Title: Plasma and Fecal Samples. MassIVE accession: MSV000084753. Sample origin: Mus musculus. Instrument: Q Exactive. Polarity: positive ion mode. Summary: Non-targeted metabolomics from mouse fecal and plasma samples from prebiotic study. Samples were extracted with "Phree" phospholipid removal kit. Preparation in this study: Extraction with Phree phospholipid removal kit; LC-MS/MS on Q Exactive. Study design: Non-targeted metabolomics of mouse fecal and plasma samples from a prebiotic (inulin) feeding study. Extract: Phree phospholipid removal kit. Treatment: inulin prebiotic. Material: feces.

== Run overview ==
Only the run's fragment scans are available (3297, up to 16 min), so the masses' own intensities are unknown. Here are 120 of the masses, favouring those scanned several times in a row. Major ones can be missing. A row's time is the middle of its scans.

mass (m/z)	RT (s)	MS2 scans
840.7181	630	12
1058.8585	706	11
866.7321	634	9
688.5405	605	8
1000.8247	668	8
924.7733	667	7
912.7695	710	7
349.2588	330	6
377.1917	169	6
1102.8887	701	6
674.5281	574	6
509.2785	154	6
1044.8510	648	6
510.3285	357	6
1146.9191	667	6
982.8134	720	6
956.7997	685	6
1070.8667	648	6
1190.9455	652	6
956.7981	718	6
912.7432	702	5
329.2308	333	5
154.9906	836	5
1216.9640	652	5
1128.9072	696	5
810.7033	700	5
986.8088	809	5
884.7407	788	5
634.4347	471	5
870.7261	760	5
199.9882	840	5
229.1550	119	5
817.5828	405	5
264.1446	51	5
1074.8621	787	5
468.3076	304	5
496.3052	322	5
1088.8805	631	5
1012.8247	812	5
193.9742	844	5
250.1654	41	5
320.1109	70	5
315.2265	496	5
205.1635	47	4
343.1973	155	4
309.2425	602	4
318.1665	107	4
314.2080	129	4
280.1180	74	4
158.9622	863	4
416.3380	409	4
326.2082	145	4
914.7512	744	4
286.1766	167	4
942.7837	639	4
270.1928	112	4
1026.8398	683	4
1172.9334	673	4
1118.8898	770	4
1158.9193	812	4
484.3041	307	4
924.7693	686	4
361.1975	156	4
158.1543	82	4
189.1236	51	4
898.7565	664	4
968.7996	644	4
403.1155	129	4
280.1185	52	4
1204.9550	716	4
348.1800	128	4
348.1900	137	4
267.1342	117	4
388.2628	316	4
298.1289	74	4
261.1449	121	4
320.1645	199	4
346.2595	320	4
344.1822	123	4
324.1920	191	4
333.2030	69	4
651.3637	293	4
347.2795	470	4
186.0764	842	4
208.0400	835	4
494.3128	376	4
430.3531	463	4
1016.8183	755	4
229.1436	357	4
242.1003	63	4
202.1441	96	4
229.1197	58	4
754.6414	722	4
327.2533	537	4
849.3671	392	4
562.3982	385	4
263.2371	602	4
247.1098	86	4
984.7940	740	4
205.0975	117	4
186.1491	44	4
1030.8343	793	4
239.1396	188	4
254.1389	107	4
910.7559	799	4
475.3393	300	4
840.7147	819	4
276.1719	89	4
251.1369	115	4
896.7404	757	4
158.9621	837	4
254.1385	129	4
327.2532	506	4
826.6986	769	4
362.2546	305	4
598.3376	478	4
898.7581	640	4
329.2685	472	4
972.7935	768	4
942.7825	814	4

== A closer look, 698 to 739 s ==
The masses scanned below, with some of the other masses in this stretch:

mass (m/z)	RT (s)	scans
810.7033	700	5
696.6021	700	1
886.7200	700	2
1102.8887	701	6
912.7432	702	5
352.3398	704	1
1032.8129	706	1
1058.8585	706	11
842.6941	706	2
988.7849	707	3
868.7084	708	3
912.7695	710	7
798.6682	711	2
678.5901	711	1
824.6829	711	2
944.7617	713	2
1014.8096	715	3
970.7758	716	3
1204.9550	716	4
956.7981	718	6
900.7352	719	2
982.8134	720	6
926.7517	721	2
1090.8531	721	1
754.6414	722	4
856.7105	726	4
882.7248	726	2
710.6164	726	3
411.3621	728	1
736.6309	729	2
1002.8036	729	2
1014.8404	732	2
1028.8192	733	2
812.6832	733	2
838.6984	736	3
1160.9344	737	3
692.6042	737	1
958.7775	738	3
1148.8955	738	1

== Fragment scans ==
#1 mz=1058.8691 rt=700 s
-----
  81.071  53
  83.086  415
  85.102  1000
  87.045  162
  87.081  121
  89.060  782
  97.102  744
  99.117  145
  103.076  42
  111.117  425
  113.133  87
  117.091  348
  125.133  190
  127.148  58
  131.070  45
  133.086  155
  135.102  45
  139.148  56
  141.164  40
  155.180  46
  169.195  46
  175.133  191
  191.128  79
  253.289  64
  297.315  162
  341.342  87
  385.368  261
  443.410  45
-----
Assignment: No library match. No formula scored well. Fragments with one fitting formula: 139.148 C10H19+, 127.148 C9H19+, 125.133 C9H17+, 117.091 C6H13O2+, 113.133 C8H17+, 111.117 C8H15+, 99.117 C7H15+, 97.102 C7H13+, 89.060 C4H9O2+, 87.081 C5H11O+, 87.045 C4H7O2+, 85.102 C6H13+, 83.086 C6H11+, 81.071 C6H9+. Possible markers: 89.060 (polyethylene glycol unit).

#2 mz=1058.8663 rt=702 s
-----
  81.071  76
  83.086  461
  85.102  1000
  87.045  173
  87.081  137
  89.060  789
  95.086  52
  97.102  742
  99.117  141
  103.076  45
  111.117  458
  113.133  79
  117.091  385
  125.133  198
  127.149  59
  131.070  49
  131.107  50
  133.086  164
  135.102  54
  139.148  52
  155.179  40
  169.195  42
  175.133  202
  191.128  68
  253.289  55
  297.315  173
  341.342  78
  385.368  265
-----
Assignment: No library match. No formula scored well. Fragments with one fitting formula: 139.148 C10H19+, 135.102 C6H15O3+, 127.149 C9H19+, 125.133 C9H17+, 117.091 C6H13O2+, 113.133 C8H17+, 111.117 C8H15+, 99.117 C7H15+, 97.102 C7H13+, 95.086 C7H11+, 89.060 C4H9O2+, 87.081 C5H11O+, 87.045 C4H7O2+, 85.102 C6H13+, 83.086 C6H11+, 81.071 C6H9+. Possible markers: 89.060 (polyethylene glycol unit).

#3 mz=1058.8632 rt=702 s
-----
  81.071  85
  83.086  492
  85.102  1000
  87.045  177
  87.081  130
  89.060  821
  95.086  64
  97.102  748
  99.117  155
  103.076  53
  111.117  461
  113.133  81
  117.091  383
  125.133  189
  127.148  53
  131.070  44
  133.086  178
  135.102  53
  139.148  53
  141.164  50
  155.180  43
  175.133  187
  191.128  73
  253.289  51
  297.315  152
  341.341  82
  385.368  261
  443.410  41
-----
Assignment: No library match. No formula scored well. Fragments with one fitting formula: 139.148 C10H19+, 135.102 C6H15O3+, 127.148 C9H19+, 125.133 C9H17+, 117.091 C6H13O2+, 113.133 C8H17+, 111.117 C8H15+, 103.076 C5H11O2+, 99.117 C7H15+, 97.102 C7H13+, 95.086 C7H11+, 89.060 C4H9O2+, 87.081 C5H11O+, 87.045 C4H7O2+, 85.102 C6H13+, 83.086 C6H11+, 81.071 C6H9+. Possible markers: 89.060 (polyethylene glycol unit).

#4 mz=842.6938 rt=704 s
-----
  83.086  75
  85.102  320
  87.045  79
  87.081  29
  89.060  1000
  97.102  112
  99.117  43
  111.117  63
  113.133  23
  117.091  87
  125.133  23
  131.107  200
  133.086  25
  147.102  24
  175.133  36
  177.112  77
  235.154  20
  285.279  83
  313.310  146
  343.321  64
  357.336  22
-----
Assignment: Best ion formula, uncertain: C45H96NO12+. Estimated probability 0.61.
Assigned peaks: 83.086: C6H11+; 85.102: C6H13+; 87.045: C4H7O2+; 97.102: C7H13+; 99.117: C7H15+; 111.117: C8H15+; 117.091: C6H13O2+; 131.107: C7H15O2+; 285.279: C18H37O2+; 313.310: C20H41O2+; 343.321: C21H43O3+

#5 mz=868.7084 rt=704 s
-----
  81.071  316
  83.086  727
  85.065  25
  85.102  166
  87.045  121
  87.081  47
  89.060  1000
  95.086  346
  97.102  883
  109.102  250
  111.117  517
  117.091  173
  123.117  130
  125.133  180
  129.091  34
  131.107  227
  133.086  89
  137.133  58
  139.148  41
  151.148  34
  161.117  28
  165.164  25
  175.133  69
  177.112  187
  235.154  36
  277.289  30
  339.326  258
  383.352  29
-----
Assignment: Best ion formula, uncertain: C47H98NO12+. Estimated probability 0.55.
Assigned peaks: 81.071: C6H9+; 83.086: C6H11+; 85.102: C6H13+; 87.045: C4H7O2+; 87.081: C5H11O+; 95.086: C7H11+; 97.102: C7H13+; 109.102: C8H13+; 111.117: C8H15+; 117.091: C6H13O2+; 123.117: C9H15+; 125.133: C9H17+; 131.107: C7H15O2+; 137.133: C10H17+; 139.148: C10H19+; 175.133: C9H19O3+; 339.326: C22H43O2+

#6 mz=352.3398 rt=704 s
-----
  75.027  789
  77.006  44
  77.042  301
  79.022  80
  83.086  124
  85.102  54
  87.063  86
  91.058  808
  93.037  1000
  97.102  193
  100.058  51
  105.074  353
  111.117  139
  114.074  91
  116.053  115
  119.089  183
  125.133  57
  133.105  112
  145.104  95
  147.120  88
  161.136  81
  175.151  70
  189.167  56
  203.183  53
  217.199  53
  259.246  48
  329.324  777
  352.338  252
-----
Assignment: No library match. No formula scored well. Fragments with one fitting formula: 125.133 C9H17+, 111.117 C8H15+, 97.102 C7H13+, 85.102 C6H13+, 83.086 C6H11+.

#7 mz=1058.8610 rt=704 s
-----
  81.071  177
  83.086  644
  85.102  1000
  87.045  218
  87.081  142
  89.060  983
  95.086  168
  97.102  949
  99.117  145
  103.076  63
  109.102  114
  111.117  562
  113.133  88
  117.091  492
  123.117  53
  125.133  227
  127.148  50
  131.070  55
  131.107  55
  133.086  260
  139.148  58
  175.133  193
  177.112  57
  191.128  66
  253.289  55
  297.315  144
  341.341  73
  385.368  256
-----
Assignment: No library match. No formula scored well. Fragments with one fitting formula: 139.148 C10H19+, 125.133 C9H17+, 123.117 C9H15+, 117.091 C6H13O2+, 113.133 C8H17+, 111.117 C8H15+, 109.102 C8H13+, 103.076 C5H11O2+, 99.117 C7H15+, 97.102 C7H13+, 95.086 C7H11+, 89.060 C4H9O2+, 87.081 C5H11O+, 87.045 C4H7O2+, 85.102 C6H13+, 83.086 C6H11+, 81.071 C6H9+. Possible markers: 89.060 (polyethylene glycol unit).

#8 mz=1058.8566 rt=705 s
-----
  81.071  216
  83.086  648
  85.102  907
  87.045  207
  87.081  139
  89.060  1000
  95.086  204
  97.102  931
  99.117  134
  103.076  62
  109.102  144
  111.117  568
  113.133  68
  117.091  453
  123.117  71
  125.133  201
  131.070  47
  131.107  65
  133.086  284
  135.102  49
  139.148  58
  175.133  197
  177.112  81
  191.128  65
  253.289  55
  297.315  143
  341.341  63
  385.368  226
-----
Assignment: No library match. No formula scored well. Fragments with one fitting formula: 139.148 C10H19+, 125.133 C9H17+, 123.117 C9H15+, 117.091 C6H13O2+, 113.133 C8H17+, 111.117 C8H15+, 109.102 C8H13+, 103.076 C5H11O2+, 99.117 C7H15+, 97.102 C7H13+, 95.086 C7H11+, 89.060 C4H9O2+, 87.081 C5H11O+, 87.045 C4H7O2+, 85.102 C6H13+, 83.086 C6H11+, 81.071 C6H9+. Possible markers: 89.060 (polyethylene glycol unit).

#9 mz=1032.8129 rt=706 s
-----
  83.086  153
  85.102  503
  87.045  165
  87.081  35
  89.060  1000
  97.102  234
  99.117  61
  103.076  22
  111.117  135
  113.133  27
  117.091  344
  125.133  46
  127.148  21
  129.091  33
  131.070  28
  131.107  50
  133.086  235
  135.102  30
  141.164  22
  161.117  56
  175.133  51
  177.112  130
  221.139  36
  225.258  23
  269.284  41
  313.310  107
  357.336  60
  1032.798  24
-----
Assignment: Best ion formula, uncertain: C54H114NO16+. Estimated probability 0.58.
Assigned peaks: 83.086: C6H11+; 85.102: C6H13+; 87.045: C4H7O2+; 97.102: C7H13+; 99.117: C7H15+; 111.117: C8H15+; 117.091: C6H13O2+; 125.133: C9H17+; 131.107: C7H15O2+; 161.117: C8H17O3+; 175.133: C9H19O3+; 269.284: C18H37O+; 313.310: C20H41O2+; 357.336: C22H45O3+

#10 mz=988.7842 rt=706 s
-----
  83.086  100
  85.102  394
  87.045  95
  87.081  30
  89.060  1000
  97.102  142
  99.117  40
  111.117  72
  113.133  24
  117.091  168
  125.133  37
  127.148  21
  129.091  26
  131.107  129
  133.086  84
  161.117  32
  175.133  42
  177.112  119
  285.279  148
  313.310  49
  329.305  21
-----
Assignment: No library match. No formula scored well. Fragments with one fitting formula: 117.091 C6H13O2+, 111.117 C8H15+, 97.102 C7H13+, 89.060 C4H9O2+, 87.045 C4H7O2+, 85.102 C6H13+, 83.086 C6H11+. Possible markers: 89.060 (polyethylene glycol unit).

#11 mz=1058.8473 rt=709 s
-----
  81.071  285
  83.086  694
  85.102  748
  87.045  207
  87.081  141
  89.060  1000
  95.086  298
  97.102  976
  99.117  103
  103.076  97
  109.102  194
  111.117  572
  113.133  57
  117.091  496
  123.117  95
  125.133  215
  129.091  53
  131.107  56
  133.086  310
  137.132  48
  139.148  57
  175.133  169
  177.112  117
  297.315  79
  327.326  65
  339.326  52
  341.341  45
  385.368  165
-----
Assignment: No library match. No formula scored well. Fragments with one fitting formula: 139.148 C10H19+, 125.133 C9H17+, 123.117 C9H15+, 117.091 C6H13O2+, 113.133 C8H17+, 111.117 C8H15+, 109.102 C8H13+, 103.076 C5H11O2+, 99.117 C7H15+, 97.102 C7H13+, 95.086 C7H11+, 89.060 C4H9O2+, 87.081 C5H11O+, 87.045 C4H7O2+, 85.102 C6H13+, 83.086 C6H11+, 81.071 C6H9+. Possible markers: 89.060 (polyethylene glycol unit).

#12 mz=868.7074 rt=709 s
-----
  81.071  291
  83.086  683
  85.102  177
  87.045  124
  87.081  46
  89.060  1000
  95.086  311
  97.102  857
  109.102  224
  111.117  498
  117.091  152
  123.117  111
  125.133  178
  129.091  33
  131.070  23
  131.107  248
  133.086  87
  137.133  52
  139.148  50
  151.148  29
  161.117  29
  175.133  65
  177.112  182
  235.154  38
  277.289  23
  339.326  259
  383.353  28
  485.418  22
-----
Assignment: Best ion formula, uncertain: C47H98NO12+. Estimated probability 0.55.
Assigned peaks: 81.071: C6H9+; 83.086: C6H11+; 85.102: C6H13+; 87.045: C4H7O2+; 87.081: C5H11O+; 95.086: C7H11+; 97.102: C7H13+; 109.102: C8H13+; 111.117: C8H15+; 117.091: C6H13O2+; 123.117: C9H15+; 125.133: C9H17+; 131.107: C7H15O2+; 137.133: C10H17+; 139.148: C10H19+; 175.133: C9H19O3+; 339.326: C22H43O2+

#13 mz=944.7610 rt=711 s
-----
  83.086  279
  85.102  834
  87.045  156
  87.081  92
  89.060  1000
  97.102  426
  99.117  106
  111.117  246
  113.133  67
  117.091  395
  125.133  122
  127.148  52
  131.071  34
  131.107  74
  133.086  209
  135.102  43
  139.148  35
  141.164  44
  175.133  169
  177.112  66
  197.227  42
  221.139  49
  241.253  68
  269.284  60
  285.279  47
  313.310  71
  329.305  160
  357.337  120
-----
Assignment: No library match. No formula scored well. Fragments with one fitting formula: 127.148 C9H19+, 125.133 C9H17+, 117.091 C6H13O2+, 113.133 C8H17+, 111.117 C8H15+, 99.117 C7H15+, 97.102 C7H13+, 89.060 C4H9O2+, 87.081 C5H11O+, 87.045 C4H7O2+, 85.102 C6H13+, 83.086 C6H11+. Possible markers: 89.060 (polyethylene glycol unit).

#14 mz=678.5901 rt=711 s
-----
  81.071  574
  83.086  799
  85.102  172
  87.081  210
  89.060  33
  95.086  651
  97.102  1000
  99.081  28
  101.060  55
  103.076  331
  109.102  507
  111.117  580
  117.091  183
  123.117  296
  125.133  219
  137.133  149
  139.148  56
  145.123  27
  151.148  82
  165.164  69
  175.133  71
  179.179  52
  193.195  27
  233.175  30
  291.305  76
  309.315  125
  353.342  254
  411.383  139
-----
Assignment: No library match. Ranked ion formulas (unconfirmed): C38H80NO8+, score 0.20. Fragments with one fitting formula: 165.164 C12H21+, 151.148 C11H19+, 139.148 C10H19+, 137.133 C10H17+, 125.133 C9H17+, 123.117 C9H15+, 117.091 C6H13O2+, 111.117 C8H15+, 109.102 C8H13+, 103.076 C5H11O2+, 101.060 C5H9O2+, 97.102 C7H13+, 95.086 C7H11+, 87.081 C5H11O+, 85.102 C6H13+, 83.086 C6H11+, 81.071 C6H9+.

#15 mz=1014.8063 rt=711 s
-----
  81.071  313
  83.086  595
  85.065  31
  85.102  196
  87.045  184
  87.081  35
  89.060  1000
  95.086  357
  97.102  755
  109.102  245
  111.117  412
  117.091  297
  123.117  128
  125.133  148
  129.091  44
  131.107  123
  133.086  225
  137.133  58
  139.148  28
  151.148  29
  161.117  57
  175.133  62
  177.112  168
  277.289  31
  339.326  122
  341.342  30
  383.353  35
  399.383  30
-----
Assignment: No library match. No formula scored well. Fragments with one fitting formula: 137.133 C10H17+, 125.133 C9H17+, 123.117 C9H15+, 117.091 C6H13O2+, 111.117 C8H15+, 109.102 C8H13+, 97.102 C7H13+, 95.086 C7H11+, 89.060 C4H9O2+, 87.045 C4H7O2+, 85.102 C6H13+, 83.086 C6H11+, 81.071 C6H9+. Possible markers: 89.060 (polyethylene glycol unit).

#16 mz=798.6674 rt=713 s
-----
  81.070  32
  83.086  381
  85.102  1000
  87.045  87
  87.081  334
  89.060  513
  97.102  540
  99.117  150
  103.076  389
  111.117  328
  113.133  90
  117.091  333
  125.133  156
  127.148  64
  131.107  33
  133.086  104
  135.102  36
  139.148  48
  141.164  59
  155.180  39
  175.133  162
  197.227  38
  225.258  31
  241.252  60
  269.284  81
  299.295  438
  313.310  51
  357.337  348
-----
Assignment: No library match. No formula scored well. Fragments with one fitting formula: 141.164 C10H21+, 127.148 C9H19+, 125.133 C9H17+, 117.091 C6H13O2+, 113.133 C8H17+, 111.117 C8H15+, 103.076 C5H11O2+, 99.117 C7H15+, 97.102 C7H13+, 89.060 C4H9O2+, 87.081 C5H11O+, 87.045 C4H7O2+, 85.102 C6H13+, 83.086 C6H11+. Possible markers: 89.060 (polyethylene glycol unit).

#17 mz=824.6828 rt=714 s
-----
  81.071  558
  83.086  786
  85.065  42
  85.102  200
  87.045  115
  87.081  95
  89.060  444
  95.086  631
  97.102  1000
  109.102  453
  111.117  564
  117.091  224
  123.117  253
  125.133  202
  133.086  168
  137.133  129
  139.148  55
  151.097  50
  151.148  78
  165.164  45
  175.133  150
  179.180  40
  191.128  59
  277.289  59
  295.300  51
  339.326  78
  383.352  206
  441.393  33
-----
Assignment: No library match. No formula scored well. Fragments with one fitting formula: 151.148 C11H19+, 139.148 C10H19+, 137.133 C10H17+, 125.133 C9H17+, 123.117 C9H15+, 117.091 C6H13O2+, 111.117 C8H15+, 109.102 C8H13+, 97.102 C7H13+, 95.086 C7H11+, 89.060 C4H9O2+, 87.081 C5H11O+, 87.045 C4H7O2+, 85.102 C6H13+, 83.086 C6H11+, 81.071 C6H9+. Possible markers: 89.060 (polyethylene glycol unit).

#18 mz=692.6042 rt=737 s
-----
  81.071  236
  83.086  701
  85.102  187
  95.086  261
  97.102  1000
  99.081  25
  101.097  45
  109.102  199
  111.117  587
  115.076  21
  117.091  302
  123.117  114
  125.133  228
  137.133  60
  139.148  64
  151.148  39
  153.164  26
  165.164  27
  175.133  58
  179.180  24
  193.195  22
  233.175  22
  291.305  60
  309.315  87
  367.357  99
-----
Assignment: Precursor ion composition C39H82NO8+; no structure assigned.
Assigned peaks: 81.071: C6H9+; 83.086: C6H11+; 85.102: C6H13+; 95.086: C7H11+; 97.102: C7H13+; 101.097: C6H13O+; 109.102: C8H13+; 111.117: C8H15+; 117.091: C6H13O2+; 123.117: C9H15+; 125.133: C9H17+; 137.133: C10H17+; 139.148: C10H19+; 175.133: C9H19O3+; 291.305: C21H39+; 309.315: C21H41O+; 367.357: C24H47O2+

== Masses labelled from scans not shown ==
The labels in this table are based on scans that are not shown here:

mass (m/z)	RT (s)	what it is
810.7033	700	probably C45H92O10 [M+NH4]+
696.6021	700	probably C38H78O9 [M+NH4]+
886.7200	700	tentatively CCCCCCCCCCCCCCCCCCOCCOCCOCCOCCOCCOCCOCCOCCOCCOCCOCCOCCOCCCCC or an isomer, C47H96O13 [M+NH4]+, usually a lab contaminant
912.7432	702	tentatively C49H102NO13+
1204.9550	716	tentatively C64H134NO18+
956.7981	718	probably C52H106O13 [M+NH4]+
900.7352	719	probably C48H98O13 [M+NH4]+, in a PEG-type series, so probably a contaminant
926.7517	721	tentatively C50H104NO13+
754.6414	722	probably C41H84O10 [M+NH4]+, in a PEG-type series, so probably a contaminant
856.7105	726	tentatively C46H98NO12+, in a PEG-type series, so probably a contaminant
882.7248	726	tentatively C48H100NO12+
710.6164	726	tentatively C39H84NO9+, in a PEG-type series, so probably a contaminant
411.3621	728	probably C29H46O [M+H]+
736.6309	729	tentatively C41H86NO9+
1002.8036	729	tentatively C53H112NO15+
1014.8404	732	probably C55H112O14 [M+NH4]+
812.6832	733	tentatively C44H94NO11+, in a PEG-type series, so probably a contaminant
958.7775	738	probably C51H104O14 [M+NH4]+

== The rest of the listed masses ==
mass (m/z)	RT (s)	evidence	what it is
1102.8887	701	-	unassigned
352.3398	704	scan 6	unassigned
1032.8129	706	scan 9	tentatively C54H114NO16+, in a PEG-type series, so probably a contaminant
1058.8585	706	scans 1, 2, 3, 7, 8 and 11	unassigned
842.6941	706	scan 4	tentatively C45H96NO12+, in a PEG-type series, so probably a contaminant
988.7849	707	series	likely an ethoxylated polymer, one of a series 44.026 Da apart in neutral mass
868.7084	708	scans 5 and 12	tentatively C47H98NO12+
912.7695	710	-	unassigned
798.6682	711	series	likely an ethoxylated polymer, one of a series 44.026 Da apart in neutral mass
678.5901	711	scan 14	unassigned
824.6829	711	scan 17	unassigned
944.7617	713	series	likely an ethoxylated polymer, one of a series 44.026 Da apart in neutral mass
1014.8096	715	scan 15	unassigned
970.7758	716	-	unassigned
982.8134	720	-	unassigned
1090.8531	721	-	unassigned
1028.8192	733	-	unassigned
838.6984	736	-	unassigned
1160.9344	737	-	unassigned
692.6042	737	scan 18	C39H82NO8+
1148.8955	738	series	likely an ethoxylated polymer, one of a series 44.026 Da apart in neutral mass